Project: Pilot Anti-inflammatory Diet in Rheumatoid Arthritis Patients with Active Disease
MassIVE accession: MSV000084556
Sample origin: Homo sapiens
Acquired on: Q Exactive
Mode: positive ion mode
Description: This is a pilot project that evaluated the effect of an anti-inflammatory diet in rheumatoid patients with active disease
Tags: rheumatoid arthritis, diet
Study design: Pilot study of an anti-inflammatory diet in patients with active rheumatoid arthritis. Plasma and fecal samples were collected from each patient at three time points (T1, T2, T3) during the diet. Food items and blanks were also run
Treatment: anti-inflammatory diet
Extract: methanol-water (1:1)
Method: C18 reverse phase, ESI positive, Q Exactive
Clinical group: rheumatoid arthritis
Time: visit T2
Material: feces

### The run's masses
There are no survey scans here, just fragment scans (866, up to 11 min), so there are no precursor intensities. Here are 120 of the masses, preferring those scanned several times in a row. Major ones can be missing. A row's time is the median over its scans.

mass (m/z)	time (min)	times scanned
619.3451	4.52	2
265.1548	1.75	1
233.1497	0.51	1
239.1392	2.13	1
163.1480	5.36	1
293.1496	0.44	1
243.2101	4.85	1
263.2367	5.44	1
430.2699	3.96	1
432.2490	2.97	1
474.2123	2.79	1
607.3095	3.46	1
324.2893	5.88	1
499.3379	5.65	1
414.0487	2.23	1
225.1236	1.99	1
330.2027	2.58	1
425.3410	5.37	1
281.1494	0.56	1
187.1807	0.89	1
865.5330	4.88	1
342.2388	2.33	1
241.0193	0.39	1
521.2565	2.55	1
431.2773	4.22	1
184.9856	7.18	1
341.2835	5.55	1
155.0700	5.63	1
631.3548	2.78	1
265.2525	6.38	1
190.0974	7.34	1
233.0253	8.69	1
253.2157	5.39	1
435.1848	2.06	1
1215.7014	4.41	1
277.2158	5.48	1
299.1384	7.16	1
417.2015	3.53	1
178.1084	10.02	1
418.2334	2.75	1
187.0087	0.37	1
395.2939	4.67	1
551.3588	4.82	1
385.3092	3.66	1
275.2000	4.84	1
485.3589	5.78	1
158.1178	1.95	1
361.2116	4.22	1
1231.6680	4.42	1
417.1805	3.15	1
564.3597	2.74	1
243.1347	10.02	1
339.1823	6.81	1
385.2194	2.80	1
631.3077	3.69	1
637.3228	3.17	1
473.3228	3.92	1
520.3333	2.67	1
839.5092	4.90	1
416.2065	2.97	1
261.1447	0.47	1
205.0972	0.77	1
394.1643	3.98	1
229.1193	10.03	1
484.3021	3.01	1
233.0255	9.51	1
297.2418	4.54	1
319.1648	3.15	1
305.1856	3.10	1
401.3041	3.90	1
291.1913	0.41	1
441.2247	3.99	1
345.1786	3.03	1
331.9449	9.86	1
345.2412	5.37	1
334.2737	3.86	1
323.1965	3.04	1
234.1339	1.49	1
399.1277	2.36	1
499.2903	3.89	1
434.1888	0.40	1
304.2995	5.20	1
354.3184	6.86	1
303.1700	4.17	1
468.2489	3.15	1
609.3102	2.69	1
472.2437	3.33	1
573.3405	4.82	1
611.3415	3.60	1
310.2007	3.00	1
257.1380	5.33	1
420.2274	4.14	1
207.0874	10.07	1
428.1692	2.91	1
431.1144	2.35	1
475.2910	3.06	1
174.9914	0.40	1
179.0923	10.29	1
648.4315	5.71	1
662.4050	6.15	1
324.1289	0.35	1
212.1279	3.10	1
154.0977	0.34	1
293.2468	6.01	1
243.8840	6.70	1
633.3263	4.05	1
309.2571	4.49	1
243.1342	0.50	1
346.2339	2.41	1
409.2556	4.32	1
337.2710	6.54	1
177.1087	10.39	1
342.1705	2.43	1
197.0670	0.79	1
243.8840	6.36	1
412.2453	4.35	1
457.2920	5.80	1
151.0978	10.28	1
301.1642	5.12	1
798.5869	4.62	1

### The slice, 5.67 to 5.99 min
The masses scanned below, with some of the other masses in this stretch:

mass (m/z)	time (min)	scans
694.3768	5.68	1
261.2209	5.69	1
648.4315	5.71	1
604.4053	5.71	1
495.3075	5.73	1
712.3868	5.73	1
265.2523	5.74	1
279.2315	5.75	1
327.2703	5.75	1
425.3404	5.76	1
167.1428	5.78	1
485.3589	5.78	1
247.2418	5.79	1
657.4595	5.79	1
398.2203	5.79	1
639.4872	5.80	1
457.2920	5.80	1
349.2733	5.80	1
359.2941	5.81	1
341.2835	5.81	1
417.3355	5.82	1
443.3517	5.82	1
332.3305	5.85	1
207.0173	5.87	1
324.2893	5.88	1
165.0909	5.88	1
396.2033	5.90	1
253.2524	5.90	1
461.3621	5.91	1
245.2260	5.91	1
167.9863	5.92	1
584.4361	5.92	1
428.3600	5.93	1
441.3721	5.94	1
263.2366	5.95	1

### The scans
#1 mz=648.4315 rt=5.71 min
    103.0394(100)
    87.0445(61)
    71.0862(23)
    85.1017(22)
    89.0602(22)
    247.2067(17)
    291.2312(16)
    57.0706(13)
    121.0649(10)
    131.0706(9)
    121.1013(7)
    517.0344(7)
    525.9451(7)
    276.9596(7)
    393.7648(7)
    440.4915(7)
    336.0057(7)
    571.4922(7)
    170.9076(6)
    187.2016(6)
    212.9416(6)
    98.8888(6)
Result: Likely formula C33H58O11 ([M+NH4]+, ion C33H62NO11+). Confidence 0.93.
Structure candidates for C33H58O11 [M+NH4]+, most likely first: CCCCCCCCCc1ccc(OCCOCCOCCOCCOCCOCCOCCOCCOCC(=O)O)cc1 (in silico), p=0.11 | CCC(C)CCC(CC)c1ccc(OCCOCCOCCOCCOCCOCCOCCOCCOCC(=O)O)cc1, p=0.05 | none of these, p=0.84
Peaks: 57.0706 = C4H9+ | 71.0862 = C5H11+ | 85.1017 = C6H13+ | 87.0445 = C4H7O2+ | 89.0602 = C4H9O2+ | 103.0394 = C4H7O3+ | 121.0649 = C8H9O+ | 121.1013 = C9H13+ | 131.0706 = C6H11O3+ | 247.2067 = C17H27O+ | 291.2312 = C19H31O2+

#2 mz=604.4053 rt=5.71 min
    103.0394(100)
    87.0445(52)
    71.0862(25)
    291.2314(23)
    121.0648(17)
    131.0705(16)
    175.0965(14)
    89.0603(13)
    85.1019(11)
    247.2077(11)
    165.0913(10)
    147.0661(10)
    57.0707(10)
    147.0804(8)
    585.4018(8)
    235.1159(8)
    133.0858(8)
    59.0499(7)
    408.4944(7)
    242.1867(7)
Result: [M+NH4]+ of C31H54O10; a weak lead is CCCCCCCCCc1ccc(OCCOCCOCCOCCOCCOCCOCCOCC(=O)O)cc1 or something close to it. Confidence 0.52. Likely class: Phenol ethers.
Structure candidates for C31H54O10 [M+NH4]+, most likely first: CCCCCCCCCc1ccc(OCCOCCOCCOCCOCCOCCOCCOCC(=O)O)cc1, p=0.39 | CCC(C)CCC(CC)c1ccc(OCCOCCOCCOCCOCCOCCOCCOCC(=O)O)cc1, p=0.05 | CCCCCCC(C)(C)c1ccc(OCCOCCOCCOCCOCCOCCOCCOCC(=O)O)cc1 (in silico), p=0.03 | none of these, p=0.53
Peaks: 57.0707 = C4H9+ | 59.0499 = C3H7O+ | 71.0862 = C5H11+ | 85.1019 = C6H13+ | 87.0445 = C4H7O2+ | 89.0603 = C4H9O2+ | 103.0394 = C4H7O3+ | 121.0648 = C8H9O+ | 131.0705 = C6H11O3+ | 133.0858 = C6H13O3+ | 147.0661 = C6H11O4+ | 147.0804 = C10H11O+ | 165.0913 = C10H13O2+ | 175.0965 = C8H15O4+ | 291.2314 = C19H31O2+

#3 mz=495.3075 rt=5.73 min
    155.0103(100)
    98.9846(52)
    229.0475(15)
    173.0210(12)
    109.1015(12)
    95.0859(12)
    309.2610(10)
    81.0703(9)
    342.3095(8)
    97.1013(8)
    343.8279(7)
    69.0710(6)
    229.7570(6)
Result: Likely formula C24H47O8P ([M+H]+, ion C24H48O8P+). Confidence 0.98. Likely class: Glycerophospholipids.
Peaks: 81.0703 = C6H9+ | 95.0859 = C7H11+ | 97.1013 = C7H13+ | 98.9846 = H4O4P+ | 109.1015 = C8H13+ | 155.0103 = C3H8O5P+ | 173.0210 = C3H10O6P+ | 229.0475 = C6H14O7P+

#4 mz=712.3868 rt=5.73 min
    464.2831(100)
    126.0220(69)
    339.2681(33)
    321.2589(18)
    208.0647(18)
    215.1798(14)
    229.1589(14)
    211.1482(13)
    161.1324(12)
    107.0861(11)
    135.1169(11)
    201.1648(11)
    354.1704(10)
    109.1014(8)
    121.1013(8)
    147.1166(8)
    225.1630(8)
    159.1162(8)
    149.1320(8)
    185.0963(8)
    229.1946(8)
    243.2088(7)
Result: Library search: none. Formula candidates: C40H58NO8S+ 0.11. Small ions: 161.1324 C12H17+, 149.1320 C11H17+, 147.1166 C11H15+, 135.1169 C10H15+, 121.1013 C9H13+, 109.1014 C8H13+, 107.0861 C8H11+.

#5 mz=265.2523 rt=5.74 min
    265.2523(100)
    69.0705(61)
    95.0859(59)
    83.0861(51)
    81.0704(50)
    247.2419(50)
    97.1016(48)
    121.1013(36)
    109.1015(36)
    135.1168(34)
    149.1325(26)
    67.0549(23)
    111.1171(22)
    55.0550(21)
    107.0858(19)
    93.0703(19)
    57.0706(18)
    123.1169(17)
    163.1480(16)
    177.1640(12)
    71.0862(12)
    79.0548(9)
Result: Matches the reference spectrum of FA 18:1: C18H34O2, ion [M+H-H2O]+.
Peaks: 55.0550 = C4H7+ | 57.0706 = C4H9+ | 67.0549 = C5H7+ | 69.0705 = C5H9+ | 71.0862 = C5H11+ | 79.0548 = C6H7+ | 81.0704 = C6H9+ | 83.0861 = C6H11+ | 93.0703 = C7H9+ | 95.0859 = C7H11+ | 97.1016 = C7H13+ | 107.0858 = C8H11+ | 109.1015 = C8H13+ | 111.1171 = C8H15+ | 121.1013 = C9H13+ | 123.1169 = C9H15+ | 135.1168 = C10H15+ | 149.1325 = C11H17+ | 163.1480 = C12H19+ | 177.1640 = C13H21+ loss of C5H12O | 247.2419 = C18H31+ loss of H2O | 265.2523 = C18H33O+ (precursor)

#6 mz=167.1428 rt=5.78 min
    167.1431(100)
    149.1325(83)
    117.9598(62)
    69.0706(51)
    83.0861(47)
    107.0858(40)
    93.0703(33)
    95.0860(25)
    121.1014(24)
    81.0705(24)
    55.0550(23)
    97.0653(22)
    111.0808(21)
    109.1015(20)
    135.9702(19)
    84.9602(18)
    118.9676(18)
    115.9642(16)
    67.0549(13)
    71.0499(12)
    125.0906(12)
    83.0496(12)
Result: The ion is C11H19O+. Confidence 1.00.
Peaks: 55.0550 = C4H7+ | 67.0549 = C5H7+ | 69.0706 = C5H9+ loss of C6H10O | 71.0499 = C4H7O+ loss of C7H12 | 81.0705 = C6H9+ loss of C5H10O | 83.0496 = C5H7O+ loss of C6H12 | 83.0861 = C6H11+ loss of C5H8O | 93.0703 = C7H9+ loss of C4H10O | 95.0860 = C7H11+ loss of C4H8O | 97.0653 = C6H9O+ loss of C5H10 | 107.0858 = C8H11+ loss of C3H8O | 109.1015 = C8H13+ loss of C3H6O | 111.0808 = C7H11O+ loss of C4H8 | 121.1014 = C9H13+ loss of C2H6O | 149.1325 = C11H17+ loss of H2O | 167.1431 = C11H19O+ (precursor)

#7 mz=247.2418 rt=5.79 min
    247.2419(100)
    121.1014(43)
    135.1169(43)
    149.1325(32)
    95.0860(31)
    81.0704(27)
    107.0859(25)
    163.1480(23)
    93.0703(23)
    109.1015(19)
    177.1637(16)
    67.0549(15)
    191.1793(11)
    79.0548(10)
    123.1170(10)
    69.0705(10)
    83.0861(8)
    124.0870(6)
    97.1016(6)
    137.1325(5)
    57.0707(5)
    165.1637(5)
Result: Comes out with scan 5, and together they fit one molecule, C18H34O2, as [M+H-H2O]+ there and [M+H-2H2O]+ here. The ion is then C18H31+.
Peaks: 57.0707 = C4H9+ | 67.0549 = C5H7+ | 69.0705 = C5H9+ | 79.0548 = C6H7+ | 81.0704 = C6H9+ | 83.0861 = C6H11+ | 93.0703 = C7H9+ | 95.0860 = C7H11+ | 97.1016 = C7H13+ | 107.0859 = C8H11+ | 109.1015 = C8H13+ | 121.1014 = C9H13+ | 123.1170 = C9H15+ | 135.1169 = C10H15+ | 137.1325 = C10H17+ | 149.1325 = C11H17+ loss of C7H14 | 163.1480 = C12H19+ loss of C6H12 | 165.1637 = C12H21+ loss of C6H10 | 177.1637 = C13H21+ loss of C5H10 | 191.1793 = C14H23+ loss of C4H8 | 247.2419 = C18H31+ (precursor)

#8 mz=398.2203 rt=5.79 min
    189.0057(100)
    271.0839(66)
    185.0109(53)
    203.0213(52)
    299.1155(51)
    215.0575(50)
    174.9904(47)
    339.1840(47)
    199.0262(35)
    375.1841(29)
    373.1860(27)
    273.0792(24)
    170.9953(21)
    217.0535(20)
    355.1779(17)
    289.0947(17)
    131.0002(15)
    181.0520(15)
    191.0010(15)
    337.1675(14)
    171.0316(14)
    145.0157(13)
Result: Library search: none. Formula candidates: C17H36NO7S+ 0.12.

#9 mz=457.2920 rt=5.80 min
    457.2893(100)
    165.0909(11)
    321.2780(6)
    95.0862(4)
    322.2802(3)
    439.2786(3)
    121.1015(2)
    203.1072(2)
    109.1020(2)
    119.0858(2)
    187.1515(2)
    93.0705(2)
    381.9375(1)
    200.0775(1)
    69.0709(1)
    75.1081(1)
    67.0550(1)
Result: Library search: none. Formula candidates: C23H41N2O7+ 0.20; C26H42NaO5+ 0.15. Small ions: 121.1015 C9H13+, 119.0858 C9H11+, 109.1020 C8H13+, 95.0862 C7H11+, 93.0705 C7H9+, 67.0550 C5H7+.

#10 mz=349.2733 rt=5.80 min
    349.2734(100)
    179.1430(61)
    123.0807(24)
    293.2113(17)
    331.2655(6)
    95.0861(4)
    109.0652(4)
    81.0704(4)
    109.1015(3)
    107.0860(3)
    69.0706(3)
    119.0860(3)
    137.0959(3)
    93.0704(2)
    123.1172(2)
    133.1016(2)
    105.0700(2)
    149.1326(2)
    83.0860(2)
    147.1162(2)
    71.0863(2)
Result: The ion is C22H37O3+. Confidence 0.99.
Peaks: 69.0706 = C5H9+ | 81.0704 = C6H9+ | 95.0861 = C7H11+ | 107.0860 = C8H11+ | 109.0652 = C7H9O+ | 109.1015 = C8H13+ | 119.0860 = C9H11+ | 123.0807 = C8H11O+ | 137.0959 = C9H13O+ | 179.1430 = C12H19O+ | 293.2113 = C18H29O3+ loss of C4H8 | 349.2734 = C22H37O3+ (precursor)

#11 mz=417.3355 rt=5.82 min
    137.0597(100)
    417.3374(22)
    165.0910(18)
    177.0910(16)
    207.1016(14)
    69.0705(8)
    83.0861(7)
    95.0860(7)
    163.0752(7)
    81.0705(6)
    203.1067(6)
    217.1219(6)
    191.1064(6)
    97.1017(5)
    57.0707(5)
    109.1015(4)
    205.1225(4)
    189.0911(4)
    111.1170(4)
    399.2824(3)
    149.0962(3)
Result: The ion is C27H45O3+. Confidence 0.99.
Peaks: 57.0707 = C4H9+ | 69.0705 = C5H9+ | 81.0705 = C6H9+ | 83.0861 = C6H11+ | 95.0860 = C7H11+ | 97.1017 = C7H13+ | 109.1015 = C8H13+ | 137.0597 = C8H9O2+ | 163.0752 = C10H11O2+ | 165.0910 = C10H13O2+ | 177.0910 = C11H13O2+ | 189.0911 = C12H13O2+ | 191.1064 = C12H15O2+ | 203.1067 = C13H15O2+ | 205.1225 = C13H17O2+ | 207.1016 = C12H15O3+ | 217.1219 = C14H17O2+ | 417.3374 = C27H45O3+ (precursor)

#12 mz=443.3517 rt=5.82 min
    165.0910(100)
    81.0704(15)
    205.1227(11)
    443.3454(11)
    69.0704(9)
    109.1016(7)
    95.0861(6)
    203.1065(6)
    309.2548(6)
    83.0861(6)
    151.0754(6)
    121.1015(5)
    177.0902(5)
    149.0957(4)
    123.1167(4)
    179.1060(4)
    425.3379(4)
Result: The ion is C29H47O3+. Confidence 1.00. Likely class: Prenol lipids.
Peaks: 69.0704 = C5H9+ | 81.0704 = C6H9+ | 83.0861 = C6H11+ | 95.0861 = C7H11+ | 109.1016 = C8H13+ | 121.1015 = C9H13+ | 123.1167 = C9H15+ | 149.0957 = C10H13O+ | 151.0754 = C9H11O2+ | 165.0910 = C10H13O2+ | 203.1065 = C13H15O2+ | 205.1227 = C13H17O2+

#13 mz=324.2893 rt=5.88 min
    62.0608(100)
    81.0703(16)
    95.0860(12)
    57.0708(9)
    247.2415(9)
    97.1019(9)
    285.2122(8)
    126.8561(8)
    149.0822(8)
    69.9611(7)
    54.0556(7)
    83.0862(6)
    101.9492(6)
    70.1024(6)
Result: Lipid: NAE 18:2 (C20H37NO2, [M+H]+).
Peaks: 57.0708 = C4H9+ | 62.0608 = C2H8NO+ | 81.0703 = C6H9+ | 83.0862 = C6H11+ | 95.0860 = C7H11+ | 97.1019 = C7H13+ | 247.2415 = C18H31+ loss of C2H7NO2

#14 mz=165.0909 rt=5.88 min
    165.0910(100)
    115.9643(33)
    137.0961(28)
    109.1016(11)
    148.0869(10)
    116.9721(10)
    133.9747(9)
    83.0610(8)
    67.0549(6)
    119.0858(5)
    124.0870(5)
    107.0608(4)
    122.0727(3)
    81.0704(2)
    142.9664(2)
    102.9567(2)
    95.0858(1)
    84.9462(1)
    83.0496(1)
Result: Ion formula probably C10H13O2+. Possibly formed in the source.

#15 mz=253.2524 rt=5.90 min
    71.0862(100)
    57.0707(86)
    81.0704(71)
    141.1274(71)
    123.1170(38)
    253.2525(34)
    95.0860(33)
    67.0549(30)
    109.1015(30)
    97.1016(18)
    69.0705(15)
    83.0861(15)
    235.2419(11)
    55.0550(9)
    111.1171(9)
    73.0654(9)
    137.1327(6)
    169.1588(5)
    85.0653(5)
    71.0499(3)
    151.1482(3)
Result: The ion is C17H33O+. Confidence 1.00. Likely class: Fatty Acyls.
Peaks: 55.0550 = C4H7+ | 57.0707 = C4H9+ | 67.0549 = C5H7+ | 69.0705 = C5H9+ | 71.0862 = C5H11+ | 73.0654 = C4H9O+ | 81.0704 = C6H9+ | 83.0861 = C6H11+ | 85.0653 = C5H9O+ | 95.0860 = C7H11+ | 97.1016 = C7H13+ | 109.1015 = C8H13+ | 111.1171 = C8H15+ | 123.1170 = C9H15+ | 137.1327 = C10H17+ | 141.1274 = C9H17O+ | 169.1588 = C11H21O+ loss of C6H12 | 235.2419 = C17H31+ loss of H2O | 253.2525 = C17H33O+ (precursor)

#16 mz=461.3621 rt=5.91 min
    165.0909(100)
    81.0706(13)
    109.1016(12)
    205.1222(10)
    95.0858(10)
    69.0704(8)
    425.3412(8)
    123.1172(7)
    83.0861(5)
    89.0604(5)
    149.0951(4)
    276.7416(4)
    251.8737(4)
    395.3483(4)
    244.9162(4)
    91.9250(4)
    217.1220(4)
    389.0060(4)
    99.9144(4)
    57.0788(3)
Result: [M+H]+ of C29H48O4; a weak lead is 13'-carboxy-alpha-tocopherol, Cc1c(C)c2c(c(C)c1O)CCC(C)(CCCC(C)CCCC(C)CCCC(C)C(=O)O)O2 or something close to it. Confidence 0.53.
Peaks: 69.0704 = C5H9+ | 81.0706 = C6H9+ | 83.0861 = C6H11+ | 95.0858 = C7H11+ | 109.1016 = C8H13+ | 123.1172 = C9H15+ | 165.0909 = C10H13O2+ | 205.1222 = C13H17O2+ | 425.3412 = C29H45O2+ loss of 2 H2O

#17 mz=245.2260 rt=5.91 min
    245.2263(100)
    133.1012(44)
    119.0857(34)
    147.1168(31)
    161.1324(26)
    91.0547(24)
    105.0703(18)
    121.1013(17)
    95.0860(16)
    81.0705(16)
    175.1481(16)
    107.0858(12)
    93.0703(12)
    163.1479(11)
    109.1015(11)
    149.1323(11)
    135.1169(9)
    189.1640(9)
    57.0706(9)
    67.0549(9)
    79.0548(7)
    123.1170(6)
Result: The ion is C18H29+. Confidence 1.00.
Peaks: 57.0706 = C4H9+ | 67.0549 = C5H7+ | 79.0548 = C6H7+ | 81.0705 = C6H9+ | 91.0547 = C7H7+ | 93.0703 = C7H9+ | 95.0860 = C7H11+ | 105.0703 = C8H9+ | 107.0858 = C8H11+ | 109.1015 = C8H13+ | 119.0857 = C9H11+ | 121.1013 = C9H13+ | 123.1170 = C9H15+ | 133.1012 = C10H13+ | 135.1169 = C10H15+ | 147.1168 = C11H15+ loss of C7H14 | 149.1323 = C11H17+ loss of C7H12 | 161.1324 = C12H17+ loss of C6H12 | 163.1479 = C12H19+ loss of C6H10 | 175.1481 = C13H19+ loss of C5H10 | 189.1640 = C14H21+ loss of C4H8 | 245.2263 = C18H29+ (precursor)

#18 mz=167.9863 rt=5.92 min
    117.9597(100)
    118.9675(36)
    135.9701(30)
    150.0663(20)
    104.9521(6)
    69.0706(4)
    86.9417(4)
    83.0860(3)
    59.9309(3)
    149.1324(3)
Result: Likely inorganic or metal-containing ion. Confidence 0.80.

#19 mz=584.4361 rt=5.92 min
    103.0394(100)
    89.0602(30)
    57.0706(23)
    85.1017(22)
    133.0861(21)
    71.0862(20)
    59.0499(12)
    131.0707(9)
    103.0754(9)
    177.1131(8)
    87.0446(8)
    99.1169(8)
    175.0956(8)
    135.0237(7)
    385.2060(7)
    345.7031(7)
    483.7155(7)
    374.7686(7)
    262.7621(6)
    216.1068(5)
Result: Likely formula C29H58O10 ([M+NH4]+, ion C29H62NO10+). Confidence 0.96. Likely class: Carboxylic acids and derivatives.
Structure candidates for C29H58O10 [M+NH4]+, most likely first: CCCCCCCCCCCCCOCCOCCOCCOCCOCCOCCOCCOCC(=O)O, p=0.50 | none of these, p=0.50
Peaks: 57.0706 = C4H9+ | 59.0499 = C3H7O+ | 71.0862 = C5H11+ | 85.1017 = C6H13+ | 87.0446 = C4H7O2+ | 89.0602 = C4H9O2+ | 99.1169 = C7H15+ | 103.0394 = C4H7O3+ | 103.0754 = C5H11O2+ | 131.0707 = C6H11O3+ | 133.0861 = C6H13O3+ | 177.1131 = C8H17O4+ | 385.2060 = C16H33O10+

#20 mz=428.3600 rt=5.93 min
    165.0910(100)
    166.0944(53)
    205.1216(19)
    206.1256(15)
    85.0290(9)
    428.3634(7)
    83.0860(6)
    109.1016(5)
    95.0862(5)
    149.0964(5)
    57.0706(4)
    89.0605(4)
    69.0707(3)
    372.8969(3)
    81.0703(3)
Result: Ion formula probably C29H47O2+. Confidence 0.90. Likely class: Prenol lipids. What was isolated is the M+1 isotope of that ion.

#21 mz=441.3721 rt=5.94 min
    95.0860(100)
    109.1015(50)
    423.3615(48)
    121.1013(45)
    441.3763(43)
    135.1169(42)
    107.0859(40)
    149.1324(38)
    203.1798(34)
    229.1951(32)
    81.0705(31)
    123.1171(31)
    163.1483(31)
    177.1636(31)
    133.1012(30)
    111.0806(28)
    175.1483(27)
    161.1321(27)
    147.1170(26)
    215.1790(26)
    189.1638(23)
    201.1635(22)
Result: The ion is C30H49O2+. Confidence 1.00. Likely class: Prenol lipids.
Peaks: 81.0705 = C6H9+ | 95.0860 = C7H11+ | 107.0859 = C8H11+ | 109.1015 = C8H13+ | 111.0806 = C7H11O+ | 121.1013 = C9H13+ | 123.1171 = C9H15+ | 133.1012 = C10H13+ | 135.1169 = C10H15+ | 147.1170 = C11H15+ | 149.1324 = C11H17+ | 161.1321 = C12H17+ | 163.1483 = C12H19+ | 175.1483 = C13H19+ | 177.1636 = C13H21+ | 189.1638 = C14H21+ | 201.1635 = C15H21+ | 203.1798 = C15H23+ | 215.1790 = C16H23+ | 229.1951 = C17H25+ | 423.3615 = C30H47O+ loss of H2O | 441.3763 = C30H49O2+ (precursor)

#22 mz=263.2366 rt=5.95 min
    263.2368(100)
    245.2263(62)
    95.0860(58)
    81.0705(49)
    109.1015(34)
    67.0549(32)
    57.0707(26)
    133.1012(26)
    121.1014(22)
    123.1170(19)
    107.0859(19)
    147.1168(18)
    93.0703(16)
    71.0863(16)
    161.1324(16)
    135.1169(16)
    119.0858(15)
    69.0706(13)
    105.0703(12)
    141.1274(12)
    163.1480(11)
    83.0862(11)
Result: The ion is C18H31O+. Confidence 1.00.
Peaks: 57.0707 = C4H9+ | 67.0549 = C5H7+ | 69.0706 = C5H9+ | 71.0863 = C5H11+ | 81.0705 = C6H9+ | 83.0862 = C6H11+ | 93.0703 = C7H9+ | 95.0860 = C7H11+ | 105.0703 = C8H9+ | 107.0859 = C8H11+ | 109.1015 = C8H13+ | 119.0858 = C9H11+ | 121.1014 = C9H13+ | 123.1170 = C9H15+ | 133.1012 = C10H13+ | 135.1169 = C10H15+ | 141.1274 = C9H17O+ | 147.1168 = C11H15+ | 161.1324 = C12H17+ | 163.1480 = C12H19+ | 245.2263 = C18H29+ loss of H2O | 263.2368 = C18H31O+ (precursor)

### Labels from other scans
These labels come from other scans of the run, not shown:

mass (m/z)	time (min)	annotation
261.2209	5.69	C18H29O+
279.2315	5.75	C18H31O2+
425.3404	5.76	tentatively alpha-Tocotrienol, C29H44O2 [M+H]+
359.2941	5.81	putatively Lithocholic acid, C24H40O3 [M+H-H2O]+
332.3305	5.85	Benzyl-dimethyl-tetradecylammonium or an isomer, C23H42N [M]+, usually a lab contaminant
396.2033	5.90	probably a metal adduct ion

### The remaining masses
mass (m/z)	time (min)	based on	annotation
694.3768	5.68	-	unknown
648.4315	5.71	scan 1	probably C33H58O11 [M+NH4]+
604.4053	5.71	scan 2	tentatively CCCCCCCCCc1ccc(OCCOCCOCCOCCOCCOCCOCCOCC(=O)O)cc1 or an isomer, C31H54O10 [M+NH4]+, usually a lab contaminant
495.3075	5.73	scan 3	probably C24H47O8P [M+H]+
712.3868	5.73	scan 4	unknown
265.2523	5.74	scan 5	putatively FA 18:1, C18H34O2 [M+H-H2O]+
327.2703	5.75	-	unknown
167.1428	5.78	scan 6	C11H19O+
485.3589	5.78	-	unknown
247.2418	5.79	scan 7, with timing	probably [M+H-2H2O]+ of the molecule that gives 265.2523 (putatively FA 18:1)
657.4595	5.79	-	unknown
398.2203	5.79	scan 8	unknown
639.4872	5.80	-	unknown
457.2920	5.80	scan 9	unknown
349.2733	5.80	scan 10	C22H37O3+
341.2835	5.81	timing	probably [M+H-2H2O]+ of the molecule that gives 359.2941 (putatively Lithocholic acid)
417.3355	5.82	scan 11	C27H45O3+
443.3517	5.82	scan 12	C29H47O3+
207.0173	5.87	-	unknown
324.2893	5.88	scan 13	NAE 18:2, C20H37NO2 [M+H]+
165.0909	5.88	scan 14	tentatively C10H13O2+
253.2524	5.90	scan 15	C17H33O+
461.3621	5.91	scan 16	tentatively 13'-carboxy-alpha-tocopherol or an isomer, C29H48O4 [M+H]+
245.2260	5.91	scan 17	C18H29+
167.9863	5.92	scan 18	probably an inorganic or metal-containing ion
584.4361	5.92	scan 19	probably C29H58O10 [M+NH4]+
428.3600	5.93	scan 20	perhaps an isotope peak of C29H47O2+
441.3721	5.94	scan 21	C30H49O2+
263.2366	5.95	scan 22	C18H31O+

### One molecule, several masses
- At 5.74 min, 2 masses probably come from one molecule, putatively FA 18:1 (C18H34O2): 265.2523 [M+H-H2O]+ and 247.2418 [M+H-2H2O]+.
- At 5.81 min, 2 masses probably come from one molecule, putatively Lithocholic acid (C24H40O3): 359.2941 [M+H-H2O]+ and 341.2835 [M+H-2H2O]+.